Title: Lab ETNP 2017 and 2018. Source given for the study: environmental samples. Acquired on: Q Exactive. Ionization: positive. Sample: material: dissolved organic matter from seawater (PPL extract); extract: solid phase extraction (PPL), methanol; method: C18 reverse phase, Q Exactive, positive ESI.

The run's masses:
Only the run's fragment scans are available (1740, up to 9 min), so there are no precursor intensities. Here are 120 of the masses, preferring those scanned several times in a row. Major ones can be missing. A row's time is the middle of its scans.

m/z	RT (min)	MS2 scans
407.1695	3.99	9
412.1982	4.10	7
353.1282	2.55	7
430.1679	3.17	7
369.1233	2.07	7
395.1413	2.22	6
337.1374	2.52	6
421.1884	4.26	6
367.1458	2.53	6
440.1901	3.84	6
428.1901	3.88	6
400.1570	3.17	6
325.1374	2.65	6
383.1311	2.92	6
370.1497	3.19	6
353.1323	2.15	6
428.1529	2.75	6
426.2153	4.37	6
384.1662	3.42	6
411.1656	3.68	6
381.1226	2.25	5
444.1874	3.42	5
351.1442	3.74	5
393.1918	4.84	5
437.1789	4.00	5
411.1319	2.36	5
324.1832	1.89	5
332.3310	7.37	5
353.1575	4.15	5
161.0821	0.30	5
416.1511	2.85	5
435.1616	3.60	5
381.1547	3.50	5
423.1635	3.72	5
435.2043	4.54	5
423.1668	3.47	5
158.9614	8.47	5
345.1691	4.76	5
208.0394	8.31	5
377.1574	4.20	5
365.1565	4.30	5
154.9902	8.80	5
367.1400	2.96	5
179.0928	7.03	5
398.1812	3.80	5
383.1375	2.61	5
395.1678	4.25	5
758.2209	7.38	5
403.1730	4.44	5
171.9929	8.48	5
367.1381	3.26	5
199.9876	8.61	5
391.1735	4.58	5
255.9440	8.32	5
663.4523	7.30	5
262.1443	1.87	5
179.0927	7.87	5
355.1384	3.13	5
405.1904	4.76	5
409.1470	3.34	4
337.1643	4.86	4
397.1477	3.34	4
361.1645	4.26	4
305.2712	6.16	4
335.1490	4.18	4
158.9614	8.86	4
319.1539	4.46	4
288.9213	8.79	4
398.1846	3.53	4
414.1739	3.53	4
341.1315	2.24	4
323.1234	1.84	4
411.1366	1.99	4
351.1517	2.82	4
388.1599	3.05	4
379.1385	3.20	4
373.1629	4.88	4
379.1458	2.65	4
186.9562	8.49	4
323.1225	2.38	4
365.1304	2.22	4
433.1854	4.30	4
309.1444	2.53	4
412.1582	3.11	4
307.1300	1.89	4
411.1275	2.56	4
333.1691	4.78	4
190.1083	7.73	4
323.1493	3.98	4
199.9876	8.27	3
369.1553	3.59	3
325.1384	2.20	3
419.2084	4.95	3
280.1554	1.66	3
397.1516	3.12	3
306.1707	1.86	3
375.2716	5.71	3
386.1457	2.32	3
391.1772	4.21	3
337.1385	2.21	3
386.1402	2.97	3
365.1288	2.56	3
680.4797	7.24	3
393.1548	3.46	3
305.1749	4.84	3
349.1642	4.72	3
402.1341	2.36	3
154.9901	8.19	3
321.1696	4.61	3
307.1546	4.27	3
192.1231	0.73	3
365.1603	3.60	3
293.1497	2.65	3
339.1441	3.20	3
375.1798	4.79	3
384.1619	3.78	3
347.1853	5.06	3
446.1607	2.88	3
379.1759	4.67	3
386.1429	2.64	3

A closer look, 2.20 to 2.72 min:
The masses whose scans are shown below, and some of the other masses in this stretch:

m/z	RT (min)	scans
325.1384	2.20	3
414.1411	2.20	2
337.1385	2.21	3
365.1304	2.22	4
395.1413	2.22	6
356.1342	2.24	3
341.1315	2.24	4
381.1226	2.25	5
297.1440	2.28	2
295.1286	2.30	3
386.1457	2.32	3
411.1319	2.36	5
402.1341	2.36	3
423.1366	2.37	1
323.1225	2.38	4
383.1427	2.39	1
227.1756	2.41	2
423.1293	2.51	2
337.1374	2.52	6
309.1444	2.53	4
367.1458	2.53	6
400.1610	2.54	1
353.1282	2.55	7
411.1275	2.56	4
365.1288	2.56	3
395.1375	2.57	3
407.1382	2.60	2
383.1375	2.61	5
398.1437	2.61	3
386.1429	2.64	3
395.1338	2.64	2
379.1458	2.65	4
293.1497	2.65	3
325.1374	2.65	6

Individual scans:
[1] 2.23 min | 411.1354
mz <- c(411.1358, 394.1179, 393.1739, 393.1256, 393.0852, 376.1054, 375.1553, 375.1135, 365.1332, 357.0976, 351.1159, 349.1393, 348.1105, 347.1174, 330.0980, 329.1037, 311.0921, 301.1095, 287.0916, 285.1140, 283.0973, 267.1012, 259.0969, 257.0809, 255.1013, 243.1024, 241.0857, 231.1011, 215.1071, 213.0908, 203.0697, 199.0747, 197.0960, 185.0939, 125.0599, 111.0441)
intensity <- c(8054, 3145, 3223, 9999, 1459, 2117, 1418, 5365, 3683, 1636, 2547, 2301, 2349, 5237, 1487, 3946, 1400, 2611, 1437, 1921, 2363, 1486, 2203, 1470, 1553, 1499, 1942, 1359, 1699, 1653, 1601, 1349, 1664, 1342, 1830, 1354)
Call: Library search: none. No confident formula. Precursor loses H2O to 393.1256, 2 H2O to 375.1135. Fragments with one fitting formula: 125.0599 C7H9O2+, 111.0441 C6H7O2+.

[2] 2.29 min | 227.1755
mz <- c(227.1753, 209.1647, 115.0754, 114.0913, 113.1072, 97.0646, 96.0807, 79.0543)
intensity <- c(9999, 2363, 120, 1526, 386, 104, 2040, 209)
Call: Ion formula C12H23N2O2+; adduct and structure open.
Annotated peaks:
79.0543: C6H7+
96.0807: C6H10N+
97.0646: C6H9O+
113.1072: C6H13N2+
114.0913: C6H12NO+
115.0754: C6H11O2+
209.1647: C12H21N2O+ loss of H2O
227.1753: C12H23N2O2+ precursor

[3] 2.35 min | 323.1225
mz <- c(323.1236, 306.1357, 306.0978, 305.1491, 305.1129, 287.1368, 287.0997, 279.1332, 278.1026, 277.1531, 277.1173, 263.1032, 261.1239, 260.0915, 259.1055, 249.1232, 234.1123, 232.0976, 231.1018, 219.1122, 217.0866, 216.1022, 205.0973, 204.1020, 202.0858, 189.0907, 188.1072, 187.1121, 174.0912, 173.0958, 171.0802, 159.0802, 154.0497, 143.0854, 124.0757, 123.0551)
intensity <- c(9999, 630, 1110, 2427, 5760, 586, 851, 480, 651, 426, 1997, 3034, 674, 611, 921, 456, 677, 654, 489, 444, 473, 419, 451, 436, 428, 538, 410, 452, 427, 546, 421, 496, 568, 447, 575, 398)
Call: Ion formula C15H19N2O6+; adduct and structure open.
Annotated peaks:
123.0551: C6H7N2O+
124.0757: C7H10NO+
143.0854: C11H11+
154.0497: C7H8NO3+
159.0802: C11H11O+
171.0802: C12H11O+
173.0958: C12H13O+
174.0912: C11H12NO+
187.1121: C13H15O+
188.1072: C12H14NO+
189.0907: C12H13O2+
202.0858: C12H12NO2+
204.1020: C12H14NO2+
205.0973: C11H13N2O2+
216.1022: C13H14NO2+
217.0866: C13H13O3+
219.1122: C12H15N2O2+
231.1018: C14H15O3+ loss of CH4N2O3
232.0976: C13H14NO3+ loss of C2H5NO3
234.1123: C13H16NO3+ loss of C2H3NO3
249.1232: C13H17N2O3+ loss of C2H2O3
259.1055: C11H17NO6+•
260.0915: C14H14NO4+ loss of CH5NO2
261.1239: C14H17N2O3+ loss of CH2O3
263.1032: C13H15N2O4+ loss of C2H4O2
277.1173: C14H17N2O4+ loss of CH2O2
278.1026: C14H16NO5+ loss of CH3NO
279.1332: C14H19N2O4+ loss of CO2
305.1129: C15H17N2O5+ loss of H2O
306.0978: C15H16NO6+ loss of NH3
323.1236: C15H19N2O6+ precursor

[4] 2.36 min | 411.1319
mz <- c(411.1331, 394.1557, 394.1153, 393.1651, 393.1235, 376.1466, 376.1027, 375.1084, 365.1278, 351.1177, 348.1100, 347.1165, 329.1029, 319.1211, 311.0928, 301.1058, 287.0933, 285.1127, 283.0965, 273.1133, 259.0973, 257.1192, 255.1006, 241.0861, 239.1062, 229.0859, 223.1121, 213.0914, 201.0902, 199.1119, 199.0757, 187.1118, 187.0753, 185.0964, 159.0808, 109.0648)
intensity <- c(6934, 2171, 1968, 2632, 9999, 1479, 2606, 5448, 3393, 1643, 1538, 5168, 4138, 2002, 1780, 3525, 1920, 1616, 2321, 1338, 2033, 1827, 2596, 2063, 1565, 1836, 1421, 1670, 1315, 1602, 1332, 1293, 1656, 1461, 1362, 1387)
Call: Ion C15H17F2N8O4+; neutral C15H16F2N8O4, RDBE 11; structure open.
Annotated peaks:
109.0648: C7H9O+
273.1133: C12H12FN7+•
283.0965: C7H13F2N6O4+
301.1058: C10H14FN6O4+
329.1029: C14H12FN7O2+•
347.1165: C14H13F2N8O+ loss of CH2O2 + H2O
365.1278: C14H15F2N8O2+ loss of CH2O2
375.1084: C15H14FN7O4+•
393.1235: C15H15F2N8O3+ loss of H2O
411.1331: C15H17F2N8O4+ precursor

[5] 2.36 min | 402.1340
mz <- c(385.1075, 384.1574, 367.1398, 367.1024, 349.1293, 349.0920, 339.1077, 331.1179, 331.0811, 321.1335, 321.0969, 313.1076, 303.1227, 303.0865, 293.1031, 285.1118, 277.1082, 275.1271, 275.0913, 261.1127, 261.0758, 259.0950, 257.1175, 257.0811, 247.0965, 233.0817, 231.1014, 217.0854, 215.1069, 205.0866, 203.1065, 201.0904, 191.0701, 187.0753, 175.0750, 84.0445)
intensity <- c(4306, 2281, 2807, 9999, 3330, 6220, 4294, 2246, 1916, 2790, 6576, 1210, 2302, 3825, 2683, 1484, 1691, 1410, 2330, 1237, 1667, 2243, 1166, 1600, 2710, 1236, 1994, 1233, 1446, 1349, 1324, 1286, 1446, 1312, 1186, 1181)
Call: Likely metal adduct ion.

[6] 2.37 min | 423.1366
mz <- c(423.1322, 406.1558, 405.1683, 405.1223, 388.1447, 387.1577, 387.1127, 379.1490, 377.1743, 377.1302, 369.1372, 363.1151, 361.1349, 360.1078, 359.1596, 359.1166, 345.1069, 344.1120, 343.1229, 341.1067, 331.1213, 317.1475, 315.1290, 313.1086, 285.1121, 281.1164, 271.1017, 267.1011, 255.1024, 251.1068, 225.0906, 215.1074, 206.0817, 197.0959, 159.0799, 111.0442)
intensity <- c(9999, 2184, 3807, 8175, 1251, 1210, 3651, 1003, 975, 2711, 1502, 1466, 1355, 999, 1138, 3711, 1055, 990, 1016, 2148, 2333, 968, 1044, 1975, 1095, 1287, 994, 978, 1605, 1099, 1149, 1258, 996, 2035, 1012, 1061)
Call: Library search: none. No confident formula. Precursor loses C2H4O2 to 363.1151. Fragments with one fitting formula: 111.0442 C6H7O2+.

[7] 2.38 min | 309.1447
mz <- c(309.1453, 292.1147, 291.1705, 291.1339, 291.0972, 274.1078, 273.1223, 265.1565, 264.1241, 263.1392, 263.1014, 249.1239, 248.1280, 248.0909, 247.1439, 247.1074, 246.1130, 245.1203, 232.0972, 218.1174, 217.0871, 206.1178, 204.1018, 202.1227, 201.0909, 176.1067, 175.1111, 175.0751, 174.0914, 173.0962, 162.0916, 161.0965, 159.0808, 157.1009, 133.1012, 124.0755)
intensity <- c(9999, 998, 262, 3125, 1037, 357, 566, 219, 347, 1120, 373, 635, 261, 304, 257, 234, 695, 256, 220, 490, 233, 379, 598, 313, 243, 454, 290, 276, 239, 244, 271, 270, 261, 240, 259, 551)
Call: Ion formula C15H21N2O5+; adduct and structure open.
Annotated peaks:
124.0755: C7H10NO+
133.1012: C10H13+
157.1009: C12H13+
159.0808: C11H11O+
161.0965: C11H13O+
162.0916: C10H12NO+
173.0962: C12H13O+
174.0914: C11H12NO+
175.0751: C11H11O2+
175.1111: C12H15O+
176.1067: C11H14NO+
201.0909: C13H13O2+
202.1227: C13H16NO+
204.1018: C12H14NO2+
206.1178: C12H16NO2+
218.1174: C13H16NO2+ loss of C2H5NO3
232.0972: C13H14NO3+ loss of C2H7NO2
246.1130: C14H16NO3+ loss of CH5NO2
247.1074: C13H15N2O3+ loss of C2H6O2
247.1439: C14H19N2O2+ loss of CH2O3
248.0909: C13H14NO4+ loss of C2H7NO
248.1280: C14H18NO3+ loss of CH3NO2
249.1239: C13H17N2O3+ loss of C2H4O2
263.1392: C14H19N2O3+ loss of CH2O2
274.1078: C15H16NO4+ loss of H2O + NH3
291.1339: C15H19N2O4+ loss of H2O
309.1453: C15H21N2O5+ precursor

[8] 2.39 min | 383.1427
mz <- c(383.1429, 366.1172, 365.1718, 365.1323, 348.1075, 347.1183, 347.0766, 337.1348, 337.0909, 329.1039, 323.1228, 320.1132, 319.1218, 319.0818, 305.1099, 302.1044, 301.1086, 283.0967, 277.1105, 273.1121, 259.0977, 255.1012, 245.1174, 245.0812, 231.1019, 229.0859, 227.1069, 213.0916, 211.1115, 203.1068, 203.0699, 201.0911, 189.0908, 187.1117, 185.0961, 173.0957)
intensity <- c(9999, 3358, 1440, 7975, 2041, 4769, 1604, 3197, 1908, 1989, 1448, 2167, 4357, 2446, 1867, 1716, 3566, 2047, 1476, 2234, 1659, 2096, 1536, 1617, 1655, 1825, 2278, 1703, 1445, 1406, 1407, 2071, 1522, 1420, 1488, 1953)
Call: Tentative composition C17H23N2O8+.
Annotated peaks:
173.0957: C12H13O+
185.0961: C13H13O+
187.1117: C13H15O+
189.0908: C12H13O2+
201.0911: C13H13O2+
203.0699: C12H11O3+
203.1068: C13H15O2+
211.1115: C15H15O+
213.0916: C14H13O2+
227.1069: C15H15O2+
229.0859: C14H13O3+
231.1019: C14H15O3+
245.0812: C14H13O4+
245.1174: C15H17O3+
255.1012: C16H15O3+
273.1121: C16H17O4+
305.1099: C12H19NO8+•
319.0818: C16H15O7+
320.1132: C16H18NO6+ loss of CH5NO2
323.1228: C15H19N2O6+ loss of C2H4O2
337.0909: C16H17O8+ loss of CH6N2
348.1075: C17H18NO7+ loss of H2O + NH3
366.1172: C17H20NO8+ loss of NH3
383.1429: C17H23N2O8+ precursor

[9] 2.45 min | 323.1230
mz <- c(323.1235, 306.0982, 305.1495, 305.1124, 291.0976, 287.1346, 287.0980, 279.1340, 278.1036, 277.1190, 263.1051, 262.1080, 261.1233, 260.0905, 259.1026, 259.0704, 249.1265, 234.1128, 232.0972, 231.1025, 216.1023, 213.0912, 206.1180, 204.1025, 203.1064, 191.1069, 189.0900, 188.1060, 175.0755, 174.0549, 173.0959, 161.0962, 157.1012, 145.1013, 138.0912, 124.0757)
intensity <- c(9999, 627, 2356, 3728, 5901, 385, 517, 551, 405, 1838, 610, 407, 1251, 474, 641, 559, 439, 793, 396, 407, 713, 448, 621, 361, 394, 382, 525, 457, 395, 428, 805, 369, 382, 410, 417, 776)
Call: Ion formula C15H19N2O6+; adduct and structure open.
Annotated peaks:
124.0757: C7H10NO+
138.0912: C8H12NO+
145.1013: C11H13+
157.1012: C12H13+
161.0962: C11H13O+
173.0959: C12H13O+
174.0549: C10H8NO2+
175.0755: C11H11O2+
188.1060: C12H14NO+
189.0900: C12H13O2+
191.1069: C12H15O2+
203.1064: C13H15O2+
204.1025: C12H14NO2+
206.1180: C12H16NO2+
213.0912: C14H13O2+
216.1023: C13H14NO2+
231.1025: C14H15O3+ loss of CH4N2O3
232.0972: C13H14NO3+ loss of C2H5NO3
234.1128: C13H16NO3+ loss of C2H3NO3
259.0704: C13H11N2O4+
261.1233: C14H17N2O3+ loss of CH2O3
262.1080: C14H16NO4+ loss of CH3NO2
277.1190: C14H17N2O4+ loss of CH2O2
279.1340: C14H19N2O4+ loss of CO2
291.0976: C14H15N2O5+ loss of CH4O
305.1124: C15H17N2O5+ loss of H2O
306.0982: C15H16NO6+ loss of NH3
323.1235: C15H19N2O6+ precursor

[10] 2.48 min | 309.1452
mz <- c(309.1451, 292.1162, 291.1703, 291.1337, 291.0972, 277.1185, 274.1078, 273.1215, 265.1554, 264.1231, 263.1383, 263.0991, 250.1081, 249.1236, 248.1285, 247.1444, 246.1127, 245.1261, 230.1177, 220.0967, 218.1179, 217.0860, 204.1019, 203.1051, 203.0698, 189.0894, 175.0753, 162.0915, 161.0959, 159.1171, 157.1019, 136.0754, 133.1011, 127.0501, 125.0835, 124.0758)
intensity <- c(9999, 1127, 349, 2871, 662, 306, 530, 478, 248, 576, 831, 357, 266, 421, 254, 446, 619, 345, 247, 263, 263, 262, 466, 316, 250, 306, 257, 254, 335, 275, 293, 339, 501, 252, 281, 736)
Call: Ion formula C15H21N2O5+; adduct and structure open.
Annotated peaks:
124.0758: C7H10NO+
127.0501: C5H7N2O2+
133.1011: C10H13+
136.0754: C8H10NO+
157.1019: C12H13+
159.1171: C12H15+
161.0959: C11H13O+
162.0915: C10H12NO+
175.0753: C11H11O2+
203.0698: C12H11O3+
204.1019: C12H14NO2+
217.0860: C13H13O3+ loss of C2H8N2O2
218.1179: C13H16NO2+ loss of C2H5NO3
220.0967: C12H14NO3+ loss of C3H7NO2
230.1177: C14H16NO2+ loss of CH5NO3
246.1127: C14H16NO3+ loss of CH5NO2
247.1444: C14H19N2O2+ loss of CH2O3
248.1285: C14H18NO3+ loss of CH3NO2
249.1236: C13H17N2O3+ loss of C2H4O2
250.1081: C13H16NO4+ loss of C2H5NO
263.1383: C14H19N2O3+ loss of CH2O2
264.1231: C14H18NO4+ loss of CH3NO
265.1554: C14H21N2O3+ loss of CO2
274.1078: C15H16NO4+ loss of H2O + NH3
277.1185: C14H17N2O4+ loss of CH4O
291.1337: C15H19N2O4+ loss of H2O
309.1451: C15H21N2O5+ precursor

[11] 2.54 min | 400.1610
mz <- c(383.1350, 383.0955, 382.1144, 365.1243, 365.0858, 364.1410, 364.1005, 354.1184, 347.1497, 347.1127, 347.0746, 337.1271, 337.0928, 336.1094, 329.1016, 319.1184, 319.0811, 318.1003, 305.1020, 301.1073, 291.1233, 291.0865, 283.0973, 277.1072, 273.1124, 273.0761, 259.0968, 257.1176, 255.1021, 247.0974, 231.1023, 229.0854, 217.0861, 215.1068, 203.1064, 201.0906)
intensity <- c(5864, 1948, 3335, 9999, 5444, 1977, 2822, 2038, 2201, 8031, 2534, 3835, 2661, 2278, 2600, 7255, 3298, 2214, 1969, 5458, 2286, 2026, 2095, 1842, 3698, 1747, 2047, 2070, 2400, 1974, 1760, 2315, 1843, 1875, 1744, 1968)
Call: Ion formula C18H26NO9+; adduct and structure open.
Annotated peaks:
201.0906: C13H13O2+
203.1064: C13H15O2+
215.1068: C14H15O2+
217.0861: C13H13O3+
231.1023: C14H15O3+
247.0974: C14H15O4+
255.1021: C16H15O3+
257.1176: C16H17O3+
259.0968: C15H15O4+
273.0761: C15H13O5+
273.1124: C16H17O4+
277.1072: C15H17O5+
283.0973: C17H15O4+
291.0865: C15H15O6+
291.1233: C16H19O5+
301.1073: C17H17O5+
305.1020: C16H17O6+
319.0811: C16H15O7+
319.1184: C17H19O6+
329.1016: C18H17O6+
337.0928: C16H17O8+
337.1271: C17H21O7+ loss of CH5NO2
347.1127: C18H19O7+ loss of 2 H2O + NH3
354.1184: C16H20NO8+ loss of C2H6O
365.1243: C18H21O8+ loss of H2O + NH3
383.1350: C18H23O9+ loss of NH3

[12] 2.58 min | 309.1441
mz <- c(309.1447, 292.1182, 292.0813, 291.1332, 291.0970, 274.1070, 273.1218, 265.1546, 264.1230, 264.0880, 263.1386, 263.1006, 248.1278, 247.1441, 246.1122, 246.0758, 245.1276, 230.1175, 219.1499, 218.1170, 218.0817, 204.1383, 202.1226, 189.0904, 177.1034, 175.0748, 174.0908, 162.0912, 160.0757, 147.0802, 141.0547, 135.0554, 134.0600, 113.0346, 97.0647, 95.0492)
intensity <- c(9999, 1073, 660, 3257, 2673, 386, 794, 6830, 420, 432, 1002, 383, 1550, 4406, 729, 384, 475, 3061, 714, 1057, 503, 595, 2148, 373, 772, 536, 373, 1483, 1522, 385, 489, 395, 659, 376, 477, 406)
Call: Ion formula C15H21N2O5+; adduct and structure open.
Annotated peaks:
95.0492: C6H7O+
97.0647: C6H9O+
113.0346: C4H5N2O2+
134.0600: C8H8NO+
135.0554: C7H7N2O+
141.0547: C7H9O3+
147.0802: C10H11O+
160.0757: C10H10NO+
162.0912: C10H12NO+
174.0908: C11H12NO+
175.0748: C11H11O2+
189.0904: C12H13O2+
202.1226: C13H16NO+
204.1383: C13H18NO+
218.0817: C12H12NO3+ loss of C3H9NO2
218.1170: C13H16NO2+ loss of C2H5NO3
219.1499: C13H19N2O+ loss of C2H2O4
230.1175: C14H16NO2+ loss of CH5NO3
245.1276: C14H17N2O2+ loss of CH2O2 + H2O
246.0758: C13H12NO4+
246.1122: C14H16NO3+ loss of CH5NO2
247.1441: C14H19N2O2+ loss of CH2O3
248.1278: C14H18NO3+ loss of CH3NO2
263.1386: C14H19N2O3+ loss of CH2O2
264.1230: C14H18NO4+ loss of CH3NO
265.1546: C14H21N2O3+ loss of CO2
274.1070: C15H16NO4+ loss of H2O + NH3
291.1332: C15H19N2O4+ loss of H2O
292.1182: C15H18NO5+ loss of NH3
309.1447: C15H21N2O5+ precursor

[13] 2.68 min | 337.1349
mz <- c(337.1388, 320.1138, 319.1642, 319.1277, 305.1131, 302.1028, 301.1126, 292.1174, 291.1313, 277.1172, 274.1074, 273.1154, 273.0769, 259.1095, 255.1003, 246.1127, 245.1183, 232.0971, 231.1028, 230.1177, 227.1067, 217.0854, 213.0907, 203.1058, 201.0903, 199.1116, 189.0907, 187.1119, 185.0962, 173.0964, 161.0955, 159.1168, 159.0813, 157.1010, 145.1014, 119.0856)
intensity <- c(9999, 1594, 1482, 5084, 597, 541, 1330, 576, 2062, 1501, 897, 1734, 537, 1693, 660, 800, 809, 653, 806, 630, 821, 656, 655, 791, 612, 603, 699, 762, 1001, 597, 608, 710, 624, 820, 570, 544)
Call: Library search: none. No confident formula. Fragments with one fitting formula: 159.1168 C12H15+, 157.1010 C12H13+, 145.1014 C11H13+, 119.0856 C9H11+.

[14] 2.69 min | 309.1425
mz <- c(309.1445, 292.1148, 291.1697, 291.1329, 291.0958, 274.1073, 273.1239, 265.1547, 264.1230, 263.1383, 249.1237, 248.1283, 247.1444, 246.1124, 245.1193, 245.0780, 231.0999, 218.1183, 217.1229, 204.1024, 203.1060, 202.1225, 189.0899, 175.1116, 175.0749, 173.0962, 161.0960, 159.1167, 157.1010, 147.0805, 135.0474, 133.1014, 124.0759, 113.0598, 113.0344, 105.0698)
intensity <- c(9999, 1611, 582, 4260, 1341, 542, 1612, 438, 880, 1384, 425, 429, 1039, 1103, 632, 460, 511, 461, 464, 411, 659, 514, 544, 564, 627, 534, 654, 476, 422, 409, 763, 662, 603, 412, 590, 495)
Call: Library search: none. No confident formula. Precursor loses H2O to 291.1329, CH2O2 to 263.1383. Fragments with one fitting formula: 157.1010 C12H13+, 124.0759 C7H10NO+, 113.0598 C6H9O2+, 113.0344 C4H5N2O2+, 105.0698 C8H9+.

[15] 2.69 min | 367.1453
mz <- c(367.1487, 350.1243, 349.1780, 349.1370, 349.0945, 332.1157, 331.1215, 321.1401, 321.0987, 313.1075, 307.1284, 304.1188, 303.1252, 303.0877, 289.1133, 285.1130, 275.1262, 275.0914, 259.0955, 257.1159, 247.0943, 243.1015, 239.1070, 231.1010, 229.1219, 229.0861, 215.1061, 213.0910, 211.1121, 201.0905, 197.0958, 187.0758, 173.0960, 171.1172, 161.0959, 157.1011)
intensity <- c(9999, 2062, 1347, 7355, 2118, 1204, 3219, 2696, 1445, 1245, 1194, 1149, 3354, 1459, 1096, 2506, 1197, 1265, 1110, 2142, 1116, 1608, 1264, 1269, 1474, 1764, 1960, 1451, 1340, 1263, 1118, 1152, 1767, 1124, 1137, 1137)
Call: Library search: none. No confident formula. Precursor loses CH2O2 to 321.1401. Fragments with one fitting formula: 171.1172 C13H15+, 157.1011 C12H13+.

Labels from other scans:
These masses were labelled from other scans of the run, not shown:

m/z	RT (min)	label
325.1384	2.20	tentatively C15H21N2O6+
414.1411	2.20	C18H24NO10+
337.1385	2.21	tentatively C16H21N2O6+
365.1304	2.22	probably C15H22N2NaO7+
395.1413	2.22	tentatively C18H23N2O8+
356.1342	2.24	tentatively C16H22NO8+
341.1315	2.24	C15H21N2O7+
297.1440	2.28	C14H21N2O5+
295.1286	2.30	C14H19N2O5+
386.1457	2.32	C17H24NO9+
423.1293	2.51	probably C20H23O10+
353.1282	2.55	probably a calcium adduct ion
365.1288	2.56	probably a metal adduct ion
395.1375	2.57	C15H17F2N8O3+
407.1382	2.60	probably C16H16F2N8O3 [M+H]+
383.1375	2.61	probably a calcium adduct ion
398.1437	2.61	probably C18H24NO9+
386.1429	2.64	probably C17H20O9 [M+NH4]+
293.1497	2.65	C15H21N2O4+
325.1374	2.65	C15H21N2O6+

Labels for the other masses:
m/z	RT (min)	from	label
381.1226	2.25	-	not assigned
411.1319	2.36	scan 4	C15H17F2N8O4+
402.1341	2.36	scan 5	probably a metal adduct ion
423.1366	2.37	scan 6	not assigned
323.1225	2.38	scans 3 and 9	C15H19N2O6+
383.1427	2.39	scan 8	tentatively C17H23N2O8+
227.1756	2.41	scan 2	C12H23N2O2+
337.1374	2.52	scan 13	not assigned
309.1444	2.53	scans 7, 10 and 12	C15H21N2O5+
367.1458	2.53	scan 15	not assigned
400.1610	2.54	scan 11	C18H26NO9+
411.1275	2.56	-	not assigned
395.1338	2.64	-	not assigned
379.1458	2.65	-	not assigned